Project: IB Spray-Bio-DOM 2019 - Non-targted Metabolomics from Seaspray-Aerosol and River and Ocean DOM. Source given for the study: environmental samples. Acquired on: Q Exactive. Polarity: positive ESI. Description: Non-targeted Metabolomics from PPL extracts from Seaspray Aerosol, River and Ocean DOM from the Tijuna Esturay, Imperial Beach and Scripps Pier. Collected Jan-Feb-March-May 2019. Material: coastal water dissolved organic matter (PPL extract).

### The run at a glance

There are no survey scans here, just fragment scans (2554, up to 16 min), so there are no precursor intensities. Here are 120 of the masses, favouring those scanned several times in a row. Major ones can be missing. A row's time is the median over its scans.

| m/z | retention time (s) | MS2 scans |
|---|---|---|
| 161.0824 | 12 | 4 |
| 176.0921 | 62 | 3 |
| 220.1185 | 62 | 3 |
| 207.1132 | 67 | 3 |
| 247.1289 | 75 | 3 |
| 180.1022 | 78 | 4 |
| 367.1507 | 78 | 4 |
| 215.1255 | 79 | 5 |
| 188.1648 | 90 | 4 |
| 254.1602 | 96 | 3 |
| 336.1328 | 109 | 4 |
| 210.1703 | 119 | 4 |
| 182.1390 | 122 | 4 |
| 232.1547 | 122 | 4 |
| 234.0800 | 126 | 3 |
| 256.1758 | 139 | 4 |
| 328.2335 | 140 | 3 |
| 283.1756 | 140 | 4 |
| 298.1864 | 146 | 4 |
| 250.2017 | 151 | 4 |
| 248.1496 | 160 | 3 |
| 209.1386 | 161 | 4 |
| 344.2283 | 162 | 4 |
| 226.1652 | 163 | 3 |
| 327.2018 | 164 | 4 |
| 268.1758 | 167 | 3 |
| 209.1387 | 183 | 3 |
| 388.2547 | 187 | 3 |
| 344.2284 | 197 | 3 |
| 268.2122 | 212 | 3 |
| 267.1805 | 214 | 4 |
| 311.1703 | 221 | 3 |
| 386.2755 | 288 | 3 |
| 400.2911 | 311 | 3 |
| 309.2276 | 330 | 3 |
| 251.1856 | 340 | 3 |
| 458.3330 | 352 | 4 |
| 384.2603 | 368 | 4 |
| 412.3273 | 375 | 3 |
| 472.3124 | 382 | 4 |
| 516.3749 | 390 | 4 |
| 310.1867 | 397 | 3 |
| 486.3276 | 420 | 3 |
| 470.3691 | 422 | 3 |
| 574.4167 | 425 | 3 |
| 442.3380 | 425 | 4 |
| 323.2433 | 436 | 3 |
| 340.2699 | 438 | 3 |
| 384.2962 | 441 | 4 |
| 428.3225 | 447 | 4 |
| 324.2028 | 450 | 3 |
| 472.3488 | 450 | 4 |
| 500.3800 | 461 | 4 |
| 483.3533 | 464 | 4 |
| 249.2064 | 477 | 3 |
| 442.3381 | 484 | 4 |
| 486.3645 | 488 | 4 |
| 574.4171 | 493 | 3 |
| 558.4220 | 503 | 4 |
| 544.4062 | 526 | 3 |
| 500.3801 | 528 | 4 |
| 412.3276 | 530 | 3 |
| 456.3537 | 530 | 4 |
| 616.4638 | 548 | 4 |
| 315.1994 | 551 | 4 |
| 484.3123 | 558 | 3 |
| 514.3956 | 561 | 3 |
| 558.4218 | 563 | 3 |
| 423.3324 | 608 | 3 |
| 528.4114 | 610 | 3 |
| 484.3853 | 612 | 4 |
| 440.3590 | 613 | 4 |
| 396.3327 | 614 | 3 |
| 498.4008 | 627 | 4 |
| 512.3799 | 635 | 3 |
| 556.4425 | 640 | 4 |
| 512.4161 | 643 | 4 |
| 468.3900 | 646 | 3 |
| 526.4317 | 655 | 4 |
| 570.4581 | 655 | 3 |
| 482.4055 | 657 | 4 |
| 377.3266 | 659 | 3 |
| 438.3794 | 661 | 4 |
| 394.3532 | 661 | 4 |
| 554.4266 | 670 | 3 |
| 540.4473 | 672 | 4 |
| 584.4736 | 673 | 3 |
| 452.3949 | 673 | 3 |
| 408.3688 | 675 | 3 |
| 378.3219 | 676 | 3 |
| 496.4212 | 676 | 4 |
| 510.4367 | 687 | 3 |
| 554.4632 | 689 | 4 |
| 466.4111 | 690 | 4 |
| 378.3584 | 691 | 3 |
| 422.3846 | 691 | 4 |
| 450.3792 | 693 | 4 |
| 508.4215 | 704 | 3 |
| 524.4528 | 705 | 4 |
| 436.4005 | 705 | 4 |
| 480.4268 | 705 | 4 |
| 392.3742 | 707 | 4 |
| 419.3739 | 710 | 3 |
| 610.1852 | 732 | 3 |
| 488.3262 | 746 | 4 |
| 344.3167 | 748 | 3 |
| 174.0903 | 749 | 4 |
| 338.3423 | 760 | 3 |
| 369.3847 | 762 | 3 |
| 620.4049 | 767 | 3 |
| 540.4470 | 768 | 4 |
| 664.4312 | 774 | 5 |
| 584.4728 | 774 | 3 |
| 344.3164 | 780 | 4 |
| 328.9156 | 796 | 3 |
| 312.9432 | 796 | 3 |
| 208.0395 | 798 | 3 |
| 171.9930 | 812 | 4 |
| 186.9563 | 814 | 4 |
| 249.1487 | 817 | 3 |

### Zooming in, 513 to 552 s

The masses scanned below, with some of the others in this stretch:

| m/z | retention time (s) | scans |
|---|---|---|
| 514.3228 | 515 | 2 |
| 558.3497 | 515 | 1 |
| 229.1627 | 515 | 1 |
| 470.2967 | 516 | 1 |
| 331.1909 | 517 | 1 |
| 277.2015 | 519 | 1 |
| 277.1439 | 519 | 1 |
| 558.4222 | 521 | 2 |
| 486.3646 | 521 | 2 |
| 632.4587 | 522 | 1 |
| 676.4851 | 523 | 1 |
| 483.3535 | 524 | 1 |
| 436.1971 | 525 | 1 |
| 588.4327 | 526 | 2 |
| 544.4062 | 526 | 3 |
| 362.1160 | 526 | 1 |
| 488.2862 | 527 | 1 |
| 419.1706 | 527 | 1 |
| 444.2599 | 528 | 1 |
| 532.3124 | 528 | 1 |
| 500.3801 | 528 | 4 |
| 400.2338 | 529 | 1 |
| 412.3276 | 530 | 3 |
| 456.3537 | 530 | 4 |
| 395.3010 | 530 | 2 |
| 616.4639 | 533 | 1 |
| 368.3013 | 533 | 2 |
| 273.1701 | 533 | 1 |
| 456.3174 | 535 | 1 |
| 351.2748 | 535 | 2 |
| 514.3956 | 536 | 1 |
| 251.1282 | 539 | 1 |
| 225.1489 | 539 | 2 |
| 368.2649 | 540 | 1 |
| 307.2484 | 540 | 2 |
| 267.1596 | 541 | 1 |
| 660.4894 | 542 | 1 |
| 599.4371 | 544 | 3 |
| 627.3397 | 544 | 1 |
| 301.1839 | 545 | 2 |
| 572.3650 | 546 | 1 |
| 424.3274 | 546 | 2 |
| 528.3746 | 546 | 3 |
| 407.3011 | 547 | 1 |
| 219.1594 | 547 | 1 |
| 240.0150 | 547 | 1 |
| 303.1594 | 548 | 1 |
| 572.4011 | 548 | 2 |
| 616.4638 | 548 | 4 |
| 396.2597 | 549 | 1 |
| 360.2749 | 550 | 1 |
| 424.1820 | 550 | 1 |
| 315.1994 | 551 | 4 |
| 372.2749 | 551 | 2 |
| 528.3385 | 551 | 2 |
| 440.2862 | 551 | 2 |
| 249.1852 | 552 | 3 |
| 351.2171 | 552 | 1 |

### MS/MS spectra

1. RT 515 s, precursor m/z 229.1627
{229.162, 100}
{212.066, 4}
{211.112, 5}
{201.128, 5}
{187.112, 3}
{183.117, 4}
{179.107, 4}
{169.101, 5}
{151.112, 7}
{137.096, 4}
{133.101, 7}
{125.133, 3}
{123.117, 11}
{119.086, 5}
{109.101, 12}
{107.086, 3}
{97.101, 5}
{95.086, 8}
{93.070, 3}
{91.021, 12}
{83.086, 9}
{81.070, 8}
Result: Tentative composition C13H25OS+.
Peaks: 229.162 precursor; 151.112 C10H15O+; 137.096 C9H13O+; 125.133 C9H17+ (C4H8OS lost); 123.117 C9H15+ (C4H10OS lost); 119.086 C9H11+; 109.101 C8H13+ (C5H12OS lost); 107.086 C8H11+; 97.101 C7H13+ (C6H12OS lost); 95.086 C7H11+ (C6H14OS lost); 93.070 C7H9+; 91.021 C3H7OS+ (C10H18 lost); 83.086 C6H11+ (C7H14OS lost); 81.070 C6H9+ (C7H16OS lost)

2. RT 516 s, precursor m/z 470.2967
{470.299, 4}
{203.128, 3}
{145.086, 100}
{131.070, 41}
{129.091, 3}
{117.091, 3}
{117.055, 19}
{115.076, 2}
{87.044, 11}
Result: Ion C21H44NO10+, likely [M+NH4]+ of C21H40O10; structure open.
Peaks: 470.299 precursor; 145.086 C7H13O3+; 131.070 C6H11O3+; 117.055 C5H9O3+; 87.044 C4H7O2+
Ranked candidates for C21H40O10 [M+NH4]+: C=COCCOCCOCCOCCOCCOCCOCCOCCC(=O)OCC, p=0.19; none of these, p=0.81

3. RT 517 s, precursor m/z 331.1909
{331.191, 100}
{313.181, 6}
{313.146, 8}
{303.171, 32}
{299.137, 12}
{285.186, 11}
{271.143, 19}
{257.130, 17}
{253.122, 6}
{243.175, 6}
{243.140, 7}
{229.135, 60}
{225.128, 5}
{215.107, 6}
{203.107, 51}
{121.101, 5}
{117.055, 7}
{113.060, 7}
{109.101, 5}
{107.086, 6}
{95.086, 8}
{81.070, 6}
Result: Tentative composition C20H27O4+.

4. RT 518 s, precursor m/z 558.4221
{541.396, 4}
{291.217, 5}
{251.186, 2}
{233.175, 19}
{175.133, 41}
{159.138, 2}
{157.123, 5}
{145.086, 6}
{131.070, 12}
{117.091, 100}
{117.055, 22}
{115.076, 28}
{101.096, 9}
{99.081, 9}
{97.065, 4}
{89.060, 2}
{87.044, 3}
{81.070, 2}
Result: Tentatively PPG (9), CC(O)COC(C)COC(C)COC(C)COC(C)COC(C)COC(C)COC(C)COC(C)CO (C27H56O10, [M+NH4]+). Likely class: Organooxygen compounds.
Peaks: 291.217 C15H31O5+; 233.175 C12H25O4+; 175.133 C9H19O3+; 157.123 C9H17O2+; 145.086 C7H13O3+; 131.070 C6H11O3+; 117.091 C6H13O2+; 117.055 C5H9O3+; 115.076 C6H11O2+; 101.096 C6H13O+; 99.081 C6H11O+
Ranked candidates for C27H56O10 [M+NH4]+: PPG (9), CC(O)COC(C)COC(C)COC(C)COC(C)COC(C)COC(C)COC(C)COC(C)CO, p=0.66; none of these, p=0.34

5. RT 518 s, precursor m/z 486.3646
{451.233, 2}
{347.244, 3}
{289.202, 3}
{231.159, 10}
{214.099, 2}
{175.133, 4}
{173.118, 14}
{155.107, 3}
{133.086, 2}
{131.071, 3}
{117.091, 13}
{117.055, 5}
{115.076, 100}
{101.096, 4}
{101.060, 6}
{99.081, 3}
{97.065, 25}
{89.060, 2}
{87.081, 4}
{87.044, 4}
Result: Ion C23H52NO9+, likely [M+NH4]+ of C23H48O9; structure open.
Peaks: 231.159 C12H23O4+; 175.133 C9H19O3+; 173.118 C9H17O3+; 117.091 C6H13O2+; 117.055 C5H9O3+; 115.076 C6H11O2+; 101.096 C6H13O+; 101.060 C5H9O2+; 97.065 C6H9O+; 87.044 C4H7O2+

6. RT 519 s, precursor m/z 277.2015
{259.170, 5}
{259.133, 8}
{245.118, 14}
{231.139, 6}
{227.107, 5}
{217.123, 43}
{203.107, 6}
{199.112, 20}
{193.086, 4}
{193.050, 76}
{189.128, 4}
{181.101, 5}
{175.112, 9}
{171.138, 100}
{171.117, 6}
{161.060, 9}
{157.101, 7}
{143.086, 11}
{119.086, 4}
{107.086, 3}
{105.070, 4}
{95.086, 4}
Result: Ion C14H29O5+, likely [M+H]+ of C14H28O5; structure open.

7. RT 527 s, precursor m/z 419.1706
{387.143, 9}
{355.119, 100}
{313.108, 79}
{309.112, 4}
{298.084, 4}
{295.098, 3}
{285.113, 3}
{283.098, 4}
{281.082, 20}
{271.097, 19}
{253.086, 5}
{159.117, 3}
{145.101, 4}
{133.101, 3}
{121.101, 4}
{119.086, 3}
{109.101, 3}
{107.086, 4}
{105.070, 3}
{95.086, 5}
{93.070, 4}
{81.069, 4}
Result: Ion C22H27O8+, likely [M+H]+ of C22H26O8; structure open.
Peaks: 355.119 C20H19O6+; 313.108 C18H17O5+ (C4H10O3 lost); 309.112 C19H17O4+; 271.097 C16H15O4+ (C6H12O4 lost); 253.086 C16H13O3+ (C6H14O5 lost); 95.086 C7H11+

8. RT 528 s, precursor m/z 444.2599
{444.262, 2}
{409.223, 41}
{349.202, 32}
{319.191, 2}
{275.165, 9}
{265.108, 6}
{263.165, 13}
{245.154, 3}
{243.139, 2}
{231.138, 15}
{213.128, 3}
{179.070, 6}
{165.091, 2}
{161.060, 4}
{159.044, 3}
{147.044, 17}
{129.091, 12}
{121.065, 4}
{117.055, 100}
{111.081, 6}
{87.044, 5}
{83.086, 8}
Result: Ion C22H38NO8+, likely [M+NH4]+ of C22H34O8; structure open.
Peaks: 444.262 precursor; 409.223 C22H33O7+ (H2O + NH3 lost); 349.202 C20H29O5+; 263.165 C16H23O3+ (C6H15NO5 lost); 231.138 C15H19O2+; 179.070 C10H11O3+; 147.044 C9H7O2+; 129.091 C7H13O2+; 121.065 C8H9O+; 117.055 C5H9O3+; 111.081 C7H11O+; 87.044 C4H7O2+; 83.086 C6H11+

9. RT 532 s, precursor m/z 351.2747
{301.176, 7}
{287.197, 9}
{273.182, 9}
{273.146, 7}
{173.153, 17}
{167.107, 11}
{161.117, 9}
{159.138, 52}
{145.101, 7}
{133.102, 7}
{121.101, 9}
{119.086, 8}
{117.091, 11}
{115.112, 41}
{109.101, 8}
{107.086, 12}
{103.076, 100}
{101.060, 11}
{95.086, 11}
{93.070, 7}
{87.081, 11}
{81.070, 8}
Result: Ion C18H39O6+, likely [M+H]+ of C18H38O6; structure open.
Peaks: 167.107 C10H15O2+; 161.117 C8H17O3+ (C10H22O3 lost); 159.138 C9H19O2+ (C9H20O4 lost); 145.101 C11H13+; 121.101 C9H13+; 119.086 C9H11+; 117.091 C6H13O2+; 115.112 C7H15O+; 109.101 C8H13+; 107.086 C8H11+; 103.076 C5H11O2+; 101.060 C5H9O2+; 95.086 C7H11+; 93.070 C7H9+; 87.081 C5H11O+; 81.070 C6H9+

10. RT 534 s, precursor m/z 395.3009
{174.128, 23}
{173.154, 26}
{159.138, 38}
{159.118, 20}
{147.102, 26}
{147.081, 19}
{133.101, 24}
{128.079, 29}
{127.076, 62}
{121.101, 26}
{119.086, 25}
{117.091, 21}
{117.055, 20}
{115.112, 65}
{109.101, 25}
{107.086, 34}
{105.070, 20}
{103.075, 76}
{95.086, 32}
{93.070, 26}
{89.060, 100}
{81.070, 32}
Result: Ion C20H43O7+, likely [M+H]+ of C20H42O7; structure open. Likely class: Organooxygen compounds. A better scan would help confirm this.
Peaks: 173.154 C10H21O2+; 159.138 C9H19O2+; 159.118 C12H15+; 147.102 C7H15O3+; 147.081 C10H11O+; 127.076 C7H11O2+; 121.101 C9H13+; 119.086 C9H11+; 117.091 C6H13O2+; 117.055 C5H9O3+; 115.112 C7H15O+; 109.101 C8H13+; 107.086 C8H11+; 105.070 C8H9+; 103.075 C5H11O2+; 95.086 C7H11+; 93.070 C7H9+; 89.060 C4H9O2+; 81.070 C6H9+

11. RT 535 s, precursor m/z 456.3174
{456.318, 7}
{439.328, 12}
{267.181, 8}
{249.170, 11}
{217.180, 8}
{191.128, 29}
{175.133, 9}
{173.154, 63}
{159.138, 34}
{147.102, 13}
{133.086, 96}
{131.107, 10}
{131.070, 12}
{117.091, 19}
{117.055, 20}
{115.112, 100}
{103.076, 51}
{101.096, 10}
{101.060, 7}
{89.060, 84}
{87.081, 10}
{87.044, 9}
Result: Tentative composition C21H46NO9+. This ion alone may not settle the call.
Peaks: 456.318 precursor; 267.181 C12H27O6+ (C9H19NO3 lost); 249.170 C12H25O5+; 217.180 C12H25O3+; 191.128 C9H19O4+; 175.133 C9H19O3+; 173.154 C10H21O2+; 159.138 C9H19O2+; 147.102 C7H15O3+; 131.107 C7H15O2+; 131.070 C6H11O3+; 117.091 C6H13O2+; 117.055 C5H9O3+; 115.112 C7H15O+; 103.076 C5H11O2+; 101.096 C6H13O+; 101.060 C5H9O2+; 89.060 C4H9O2+; 87.081 C5H11O+; 87.044 C4H7O2+

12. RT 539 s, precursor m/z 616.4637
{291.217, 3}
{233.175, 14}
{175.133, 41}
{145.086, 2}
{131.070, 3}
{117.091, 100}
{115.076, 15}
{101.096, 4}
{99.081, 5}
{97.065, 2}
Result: PPG (10), CC(O)COC(C)COC(C)COC(C)COC(C)COC(C)COC(C)COC(C)COC(C)COC(C)CO or a close isomer (C30H62O11, [M+NH4]+). Likely class: Organooxygen compounds.
Peaks: 233.175 C12H25O4+; 175.133 C9H19O3+; 117.091 C6H13O2+; 115.076 C6H11O2+; 101.096 C6H13O+; 99.081 C6H11O+
Ranked candidates for C30H62O11 [M+NH4]+: PPG (10), CC(O)COC(C)COC(C)COC(C)COC(C)COC(C)COC(C)COC(C)COC(C)COC(C)CO, p=0.48; CC(O)COC(C)COC(C)COC(C)COC(C)COCC(C)OCC(C)OCC(C)OCC(C)OCC(C)O, p=0.10; none of these, p=0.42

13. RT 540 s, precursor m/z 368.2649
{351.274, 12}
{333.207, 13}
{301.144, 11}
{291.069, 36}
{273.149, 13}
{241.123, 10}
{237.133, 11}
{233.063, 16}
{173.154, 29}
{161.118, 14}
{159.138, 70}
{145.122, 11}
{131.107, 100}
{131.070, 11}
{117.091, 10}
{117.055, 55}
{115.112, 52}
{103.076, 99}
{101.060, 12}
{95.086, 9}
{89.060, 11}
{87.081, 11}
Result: Ion C17H38NO7+, likely [M+NH4]+ of C17H34O7; structure open.
Peaks: 237.133 C10H21O6+ (C7H17NO lost); 173.154 C10H21O2+ (C7H17NO5 lost); 161.118 C8H17O3+; 159.138 C9H19O2+; 145.122 C8H17O2+; 131.107 C7H15O2+; 131.070 C6H11O3+; 117.091 C6H13O2+; 117.055 C5H9O3+; 115.112 C7H15O+; 103.076 C5H11O2+; 101.060 C5H9O2+; 95.086 C7H11+; 89.060 C4H9O2+; 87.081 C5H11O+

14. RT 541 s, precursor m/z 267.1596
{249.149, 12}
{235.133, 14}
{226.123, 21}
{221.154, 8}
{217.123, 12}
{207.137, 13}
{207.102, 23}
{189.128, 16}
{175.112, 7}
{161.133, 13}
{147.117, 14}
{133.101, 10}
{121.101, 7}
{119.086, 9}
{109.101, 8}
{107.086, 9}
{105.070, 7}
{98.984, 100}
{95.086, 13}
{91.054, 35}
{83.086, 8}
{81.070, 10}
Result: Composition C15H23O4+; not identified further.
Peaks: 249.149 C15H21O3+ (H2O lost); 235.133 C14H19O3+ (CH4O lost); 221.154 C14H21O2+ (CH2O2 lost); 217.123 C14H17O2+; 207.137 C13H19O2+ (C2H4O2 lost); 207.102 C12H15O3+ (C3H8O lost); 189.128 C13H17O+ (C2H6O3 lost); 175.112 C12H15O+ (C3H8O3 lost); 161.133 C12H17+ (C3H6O4 lost); 147.117 C11H15+ (C4H8O4 lost); 121.101 C9H13+ (C6H10O4 lost); 119.086 C9H11+ (C6H12O4 lost); 109.101 C8H13+ (C7H10O4 lost); 107.086 C8H11+ (C7H12O4 lost); 105.070 C8H9+ (C7H14O4 lost); 95.086 C7H11+ (C8H12O4 lost); 91.054 C7H7+ (C8H16O4 lost); 83.086 C6H11+ (C9H12O4 lost); 81.070 C6H9+ (C9H14O4 lost)

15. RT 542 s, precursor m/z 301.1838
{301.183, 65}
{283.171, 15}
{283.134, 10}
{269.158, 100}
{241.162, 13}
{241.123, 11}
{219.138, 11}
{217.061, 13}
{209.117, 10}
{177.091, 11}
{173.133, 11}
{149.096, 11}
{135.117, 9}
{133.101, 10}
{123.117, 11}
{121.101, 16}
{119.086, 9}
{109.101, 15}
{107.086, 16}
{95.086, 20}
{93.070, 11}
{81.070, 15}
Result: Ranked ion formulas (unconfirmed): C16H29O3S+ 0.81. Under C16H29O3S+: assigned product ions: 269.158 C15H25O2S+, 241.162 C14H25OS+, 219.138 C14H19O2+, 209.117 C12H17O3+, 173.133 C13H17+, 149.096 C10H13O+, 135.117 C10H15+, 123.117 C9H15+, 121.101 C9H13+, 119.086 C9H11+, 109.101 C8H13+, 107.086 C8H11+, 95.086 C7H11+, 93.070 C7H9+, 81.070 C6H9+. Mass differences fit CH4O to 269.158, C2H4O2 to 241.162.

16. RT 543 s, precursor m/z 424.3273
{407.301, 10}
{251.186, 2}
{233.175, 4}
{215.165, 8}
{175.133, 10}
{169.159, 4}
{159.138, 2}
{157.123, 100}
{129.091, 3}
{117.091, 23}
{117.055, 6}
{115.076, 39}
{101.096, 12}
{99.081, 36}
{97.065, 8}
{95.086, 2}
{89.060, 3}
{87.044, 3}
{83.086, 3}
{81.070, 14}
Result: Tentatively C=CCOCC(C)OCC(C)OCC(C)OCC(C)OCC(C)OCC(C)O (C21H42O7, [M+NH4]+). Likely class: Organooxygen compounds.
Peaks: 407.301 C21H43O7+ (NH3 lost); 215.165 C12H23O3+; 175.133 C9H19O3+; 157.123 C9H17O2+; 117.091 C6H13O2+; 117.055 C5H9O3+; 115.076 C6H11O2+; 101.096 C6H13O+; 99.081 C6H11O+; 97.065 C6H9O+; 81.070 C6H9+
Ranked candidates for C21H42O7 [M+NH4]+: C=CCOCC(C)OCC(C)OCC(C)OCC(C)OCC(C)OCC(C)O, p=0.62; none of these, p=0.38

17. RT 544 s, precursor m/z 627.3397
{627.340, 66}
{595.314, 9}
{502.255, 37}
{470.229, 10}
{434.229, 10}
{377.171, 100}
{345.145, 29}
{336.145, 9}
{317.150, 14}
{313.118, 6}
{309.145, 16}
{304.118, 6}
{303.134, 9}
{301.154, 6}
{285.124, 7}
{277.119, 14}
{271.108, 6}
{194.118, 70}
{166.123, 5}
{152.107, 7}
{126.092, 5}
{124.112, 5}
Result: Tentative composition C33H47N4O8+.
Peaks: 627.340 precursor; 595.314 C32H43N4O7+ (CH4O lost); 502.255 C26H36N3O7+ (C7H11NO lost); 470.229 C25H32N3O6+ (C8H15NO2 lost); 434.229 C22H32N3O6+ (C11H15NO2 lost); 377.171 C19H25N2O6+; 345.145 C18H21N2O5+; 336.145 C17H22NO6+; 317.150 C17H21N2O4+; 313.118 C17H17N2O4+; 309.145 C15H21N2O5+; 304.118 C16H18NO5+; 303.134 C16H19N2O4+; 301.154 C17H21N2O3+; 285.124 C16H17N2O3+; 277.119 C14H17N2O4+; 271.108 C15H15N2O3+; 194.118 C11H16NO2+; 166.123 C10H16NO+; 152.107 C9H14NO+; 126.092 C7H12NO+; 124.112 C8H14N+

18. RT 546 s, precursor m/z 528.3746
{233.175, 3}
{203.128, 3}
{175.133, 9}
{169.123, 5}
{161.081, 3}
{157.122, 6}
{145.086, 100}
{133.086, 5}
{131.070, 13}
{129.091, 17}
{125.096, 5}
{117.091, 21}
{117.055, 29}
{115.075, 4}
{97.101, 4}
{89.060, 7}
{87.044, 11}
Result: Ion C25H54NO10+, likely [M+NH4]+ of C25H50O10; structure open.
Peaks: 175.133 C9H19O3+; 169.123 C10H17O2+; 157.122 C9H17O2+; 145.086 C7H13O3+; 131.070 C6H11O3+; 129.091 C7H13O2+; 125.096 C8H13O+; 117.091 C6H13O2+; 117.055 C5H9O3+; 97.101 C7H13+; 89.060 C4H9O2+; 87.044 C4H7O2+

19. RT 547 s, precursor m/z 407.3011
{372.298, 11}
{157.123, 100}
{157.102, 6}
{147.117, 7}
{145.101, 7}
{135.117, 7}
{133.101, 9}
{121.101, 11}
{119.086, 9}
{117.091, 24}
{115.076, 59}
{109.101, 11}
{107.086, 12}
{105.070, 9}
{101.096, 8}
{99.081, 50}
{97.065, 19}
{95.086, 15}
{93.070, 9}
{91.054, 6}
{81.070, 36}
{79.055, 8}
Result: Appears at about the same time as scan 16, and the two masses fit one molecule, C21H42O7, as [M+NH4]+ there and [M+H]+ here. The ion is then C21H43O7+.
Peaks: 157.123 C9H17O2+; 157.102 C12H13+; 147.117 C11H15+; 145.101 C11H13+; 135.117 C10H15+; 121.101 C9H13+; 119.086 C9H11+; 117.091 C6H13O2+; 115.076 C6H11O2+; 109.101 C8H13+; 107.086 C8H11+; 105.070 C8H9+; 101.096 C6H13O+; 99.081 C6H11O+; 97.065 C6H9O+; 95.086 C7H11+; 93.070 C7H9+; 91.054 C7H7+; 81.070 C6H9+; 79.055 C6H7+
Ranked candidates for C21H42O7 [M+H]+: C=CCOCC(C)OCC(C)OCC(C)OCC(C)OCC(C)OCC(C)O, p=0.46; none of these, p=0.54

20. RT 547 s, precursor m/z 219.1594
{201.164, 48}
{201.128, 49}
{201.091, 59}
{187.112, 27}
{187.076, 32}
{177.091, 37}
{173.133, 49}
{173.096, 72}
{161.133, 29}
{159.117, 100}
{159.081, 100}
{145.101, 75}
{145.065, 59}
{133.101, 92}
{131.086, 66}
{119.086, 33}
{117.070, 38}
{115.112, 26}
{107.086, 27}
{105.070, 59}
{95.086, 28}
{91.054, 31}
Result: Ion C11H23O4+, likely [M+H]+ of C11H22O4; structure open.

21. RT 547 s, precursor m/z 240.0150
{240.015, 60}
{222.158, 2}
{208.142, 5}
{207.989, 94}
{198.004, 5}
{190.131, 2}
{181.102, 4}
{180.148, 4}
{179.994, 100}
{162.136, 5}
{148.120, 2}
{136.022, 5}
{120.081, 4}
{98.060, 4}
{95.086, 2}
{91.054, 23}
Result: [M+H]+ of C10H9NO2S2, probably methyl 2-(1,3-benzothiazol-2-ylsulfanyl)acetate, COC(=O)CSc1nc2ccccc2s1. Likely class: Benzothiazoles.
Peaks: 240.015 precursor; 207.989 C9H6NOS2+ (CH4O lost); 198.004 C8H8NOS2+ (C2H2O lost); 179.994 C8H6NS2+ (piece *CSc1nc2ccccc2s1); 136.022 C7H6NS+ (piece *c1nc2ccccc2s1); 91.054 C7H7+ (C3H3NO2S2 lost)
Ranked candidates for C10H9NO2S2 [M+H]+: methyl 2-(1,3-benzothiazol-2-ylsulfanyl)acetate, COC(=O)CSc1nc2ccccc2s1, p=0.77; none of these, p=0.23

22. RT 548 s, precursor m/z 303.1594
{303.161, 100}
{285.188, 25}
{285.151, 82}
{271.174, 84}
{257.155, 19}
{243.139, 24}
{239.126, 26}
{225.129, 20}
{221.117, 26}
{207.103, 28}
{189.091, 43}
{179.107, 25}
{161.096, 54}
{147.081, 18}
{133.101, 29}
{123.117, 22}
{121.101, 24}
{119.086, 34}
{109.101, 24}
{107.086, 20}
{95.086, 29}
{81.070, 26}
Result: Composition C18H23O4+; not identified further.
Peaks: 303.161 precursor; 243.139 C16H19O2+ (C2H4O2 lost); 221.117 C13H17O3+ (C5H6O lost); 207.103 C12H15O3+ (C6H8O lost); 189.091 C12H13O2+ (C6H10O2 lost); 179.107 C11H15O2+ (C7H8O2 lost); 161.096 C11H13O+ (C7H10O3 lost); 147.081 C10H11O+ (C8H12O3 lost); 123.117 C9H15+ (C9H8O4 lost); 121.101 C9H13+ (C9H10O4 lost); 119.086 C9H11+ (C9H12O4 lost); 109.101 C8H13+ (C10H10O4 lost); 107.086 C8H11+ (C10H12O4 lost); 95.086 C7H11+; 81.070 C6H9+

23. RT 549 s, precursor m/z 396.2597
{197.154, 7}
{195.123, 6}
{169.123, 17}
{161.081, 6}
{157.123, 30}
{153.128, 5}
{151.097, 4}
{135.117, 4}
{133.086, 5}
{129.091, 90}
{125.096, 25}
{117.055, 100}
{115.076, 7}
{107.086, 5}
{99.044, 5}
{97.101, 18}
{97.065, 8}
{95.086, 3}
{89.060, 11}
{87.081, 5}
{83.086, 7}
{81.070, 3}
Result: Ion C18H38NO8+, likely [M+NH4]+ of C18H34O8; structure open.
Peaks: 197.154 C12H21O2+; 195.123 C8H19O5+; 169.123 C10H17O2+; 161.081 C7H13O4+; 157.123 C9H17O2+; 153.128 C10H17O+; 129.091 C7H13O2+; 125.096 C8H13O+; 117.055 C5H9O3+; 115.076 C6H11O2+; 107.086 C8H11+; 99.044 C5H7O2+; 97.101 C7H13+; 97.065 C6H9O+; 89.060 C4H9O2+; 87.081 C5H11O+; 83.086 C6H11+

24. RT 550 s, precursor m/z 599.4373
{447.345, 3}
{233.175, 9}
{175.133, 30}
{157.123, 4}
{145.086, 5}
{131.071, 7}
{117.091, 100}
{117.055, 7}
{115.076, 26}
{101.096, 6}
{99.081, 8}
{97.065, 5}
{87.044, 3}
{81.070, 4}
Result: Appears at about the same time as scan 12, and together they fit one molecule, C30H62O11, as [M+NH4]+ there and [M+H]+ here. Tentatively PPG (10), CC(O)COC(C)COC(C)COC(C)COC(C)COC(C)COC(C)COC(C)COC(C)COC(C)CO (C30H62O11, [M+H]+). Likely class: Organooxygen compounds.
Peaks: 233.175 C12H25O4+; 175.133 C9H19O3+; 145.086 C7H13O3+; 131.071 C6H11O3+; 117.091 C6H13O2+; 117.055 C5H9O3+; 115.076 C6H11O2+; 101.096 C6H13O+; 99.081 C6H11O+; 97.065 C6H9O+
Ranked candidates for C30H62O11 [M+H]+: PPG (10), CC(O)COC(C)COC(C)COC(C)COC(C)COC(C)COC(C)COC(C)COC(C)COC(C)CO, p=0.51; CC(O)COC(C)COC(C)COC(C)COC(C)COCC(C)OCC(C)OCC(C)OCC(C)OCC(C)O, p=0.09; none of these, p=0.40

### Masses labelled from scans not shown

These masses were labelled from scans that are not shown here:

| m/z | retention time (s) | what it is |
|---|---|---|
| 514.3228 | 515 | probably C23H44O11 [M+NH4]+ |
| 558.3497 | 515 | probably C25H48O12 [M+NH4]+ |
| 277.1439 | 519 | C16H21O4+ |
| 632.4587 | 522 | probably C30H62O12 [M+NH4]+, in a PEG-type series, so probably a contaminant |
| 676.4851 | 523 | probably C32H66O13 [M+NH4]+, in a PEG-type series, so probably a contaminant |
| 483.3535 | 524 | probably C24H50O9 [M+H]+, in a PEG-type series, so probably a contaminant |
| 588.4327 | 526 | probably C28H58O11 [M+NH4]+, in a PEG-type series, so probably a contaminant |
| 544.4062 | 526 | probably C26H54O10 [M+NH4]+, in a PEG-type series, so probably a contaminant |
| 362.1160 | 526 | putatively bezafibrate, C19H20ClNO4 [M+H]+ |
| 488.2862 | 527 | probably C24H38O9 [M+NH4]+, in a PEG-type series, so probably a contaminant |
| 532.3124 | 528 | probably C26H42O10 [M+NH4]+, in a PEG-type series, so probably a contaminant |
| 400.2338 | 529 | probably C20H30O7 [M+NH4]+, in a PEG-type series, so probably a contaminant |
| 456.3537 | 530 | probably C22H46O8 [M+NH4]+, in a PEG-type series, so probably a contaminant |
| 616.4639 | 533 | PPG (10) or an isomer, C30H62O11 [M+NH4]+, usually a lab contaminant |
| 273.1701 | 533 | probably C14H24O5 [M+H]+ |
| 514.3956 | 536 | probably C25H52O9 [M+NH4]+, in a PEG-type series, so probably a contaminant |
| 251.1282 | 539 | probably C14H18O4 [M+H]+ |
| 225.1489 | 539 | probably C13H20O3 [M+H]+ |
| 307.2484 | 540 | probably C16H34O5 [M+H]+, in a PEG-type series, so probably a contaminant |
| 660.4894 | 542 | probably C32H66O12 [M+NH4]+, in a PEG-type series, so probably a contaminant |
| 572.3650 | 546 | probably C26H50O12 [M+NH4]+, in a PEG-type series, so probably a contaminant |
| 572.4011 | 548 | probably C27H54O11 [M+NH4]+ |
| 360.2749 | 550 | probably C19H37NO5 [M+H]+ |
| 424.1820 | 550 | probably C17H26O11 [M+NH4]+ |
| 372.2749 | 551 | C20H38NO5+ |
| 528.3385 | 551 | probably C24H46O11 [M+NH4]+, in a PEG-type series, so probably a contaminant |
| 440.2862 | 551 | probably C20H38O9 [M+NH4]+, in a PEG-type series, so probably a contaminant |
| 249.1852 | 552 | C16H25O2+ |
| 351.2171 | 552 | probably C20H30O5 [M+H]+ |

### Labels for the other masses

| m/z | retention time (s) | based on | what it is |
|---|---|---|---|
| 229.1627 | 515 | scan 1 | tentatively C13H25OS+ |
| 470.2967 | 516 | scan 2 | probably C21H40O10 [M+NH4]+ |
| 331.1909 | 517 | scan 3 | tentatively C20H27O4+ |
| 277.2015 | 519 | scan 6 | probably C14H28O5 [M+H]+ |
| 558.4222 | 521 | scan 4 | tentatively PPG (9), C27H56O10 [M+NH4]+, usually a lab contaminant |
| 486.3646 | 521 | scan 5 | probably C23H48O9 [M+NH4]+, in a PEG-type series, so probably a contaminant |
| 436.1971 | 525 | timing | probably [M+NH4]+ of the molecule that gives 419.1706 (C22H26O8) |
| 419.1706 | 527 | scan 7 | probably C22H26O8 [M+H]+ |
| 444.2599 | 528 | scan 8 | probably C22H34O8 [M+NH4]+, in a PEG-type series, so probably a contaminant |
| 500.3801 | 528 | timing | probably [M+NH4]+ of the molecule that gives 483.3535 (C24H50O9), in a PEG-type series, so probably a contaminant |
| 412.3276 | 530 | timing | probably [M+NH4]+ of the molecule that gives 395.3010 (C20H42O7), in a PEG-type series, so probably a contaminant |
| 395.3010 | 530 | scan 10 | probably C20H42O7 [M+H]+, in a PEG-type series, so probably a contaminant |
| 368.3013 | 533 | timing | probably [M+NH4]+ of the molecule that gives 351.2748 (C18H38O6), in a PEG-type series, so probably a contaminant |
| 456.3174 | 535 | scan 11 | tentatively C21H46NO9+ |
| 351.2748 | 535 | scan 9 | probably C18H38O6 [M+H]+, in a PEG-type series, so probably a contaminant |
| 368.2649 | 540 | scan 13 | probably C17H34O7 [M+NH4]+ |
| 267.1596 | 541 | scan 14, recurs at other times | C15H23O4+ (perhaps background, or a peak's tail) |
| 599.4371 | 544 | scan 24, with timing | probably [M+H]+ of the molecule that gives 616.4638 (PPG (10) or an isomer), usually a lab contaminant |
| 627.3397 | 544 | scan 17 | tentatively C33H47N4O8+ |
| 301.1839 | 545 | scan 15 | no label |
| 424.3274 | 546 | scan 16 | tentatively C=CCOCC(C)OCC(C)OCC(C)OCC(C)OCC(C)OCC(C)O, C21H42O7 [M+NH4]+, usually a lab contaminant |
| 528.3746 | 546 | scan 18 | probably C25H50O10 [M+NH4]+ |
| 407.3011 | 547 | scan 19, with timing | probably [M+H]+ of the molecule that gives 424.3274 (tentatively C=CCOCC(C)OCC(C)OCC(C)OCC(C)OCC(C)OCC(C)O), usually a lab contaminant |
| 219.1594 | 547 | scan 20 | probably C11H22O4 [M+H]+ |
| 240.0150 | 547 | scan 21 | likely methyl 2-(1,3-benzothiazol-2-ylsulfanyl)acetate, C10H9NO2S2 [M+H]+, usually a lab contaminant |
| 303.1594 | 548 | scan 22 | C18H23O4+ |
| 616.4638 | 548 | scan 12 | PPG (10) or an isomer, C30H62O11 [M+NH4]+, usually a lab contaminant |
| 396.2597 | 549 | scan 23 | probably C18H34O8 [M+NH4]+, in a PEG-type series, so probably a contaminant |
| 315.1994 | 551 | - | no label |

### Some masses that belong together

- At 524 s, 2 masses probably come from one molecule, C24H50O9, in a PEG-type series, so probably a contaminant: 483.3535 [M+H]+ and 500.3801 [M+NH4]+.
- At 527 s, 2 masses probably come from one molecule, C22H26O8: 419.1706 [M+H]+ and 436.1971 [M+NH4]+.
- At 530 s, 2 masses probably come from one molecule, C20H42O7, in a PEG-type series, so probably a contaminant: 395.3010 [M+H]+ and 412.3276 [M+NH4]+.
- At 535 s, 2 masses probably come from one molecule, C18H38O6, in a PEG-type series, so probably a contaminant: 351.2748 [M+H]+ and 368.3013 [M+NH4]+.
- At 546 s, 2 masses probably come from one molecule, tentatively C=CCOCC(C)OCC(C)OCC(C)OCC(C)OCC(C)OCC(C)O (C21H42O7), usually a lab contaminant: 424.3274 [M+NH4]+ and 407.3011 [M+H]+.
- At 548 s, 2 masses probably come from one molecule, PPG (10) or an isomer (C30H62O11), usually a lab contaminant: 616.4638 [M+NH4]+ and 599.4371 [M+H]+.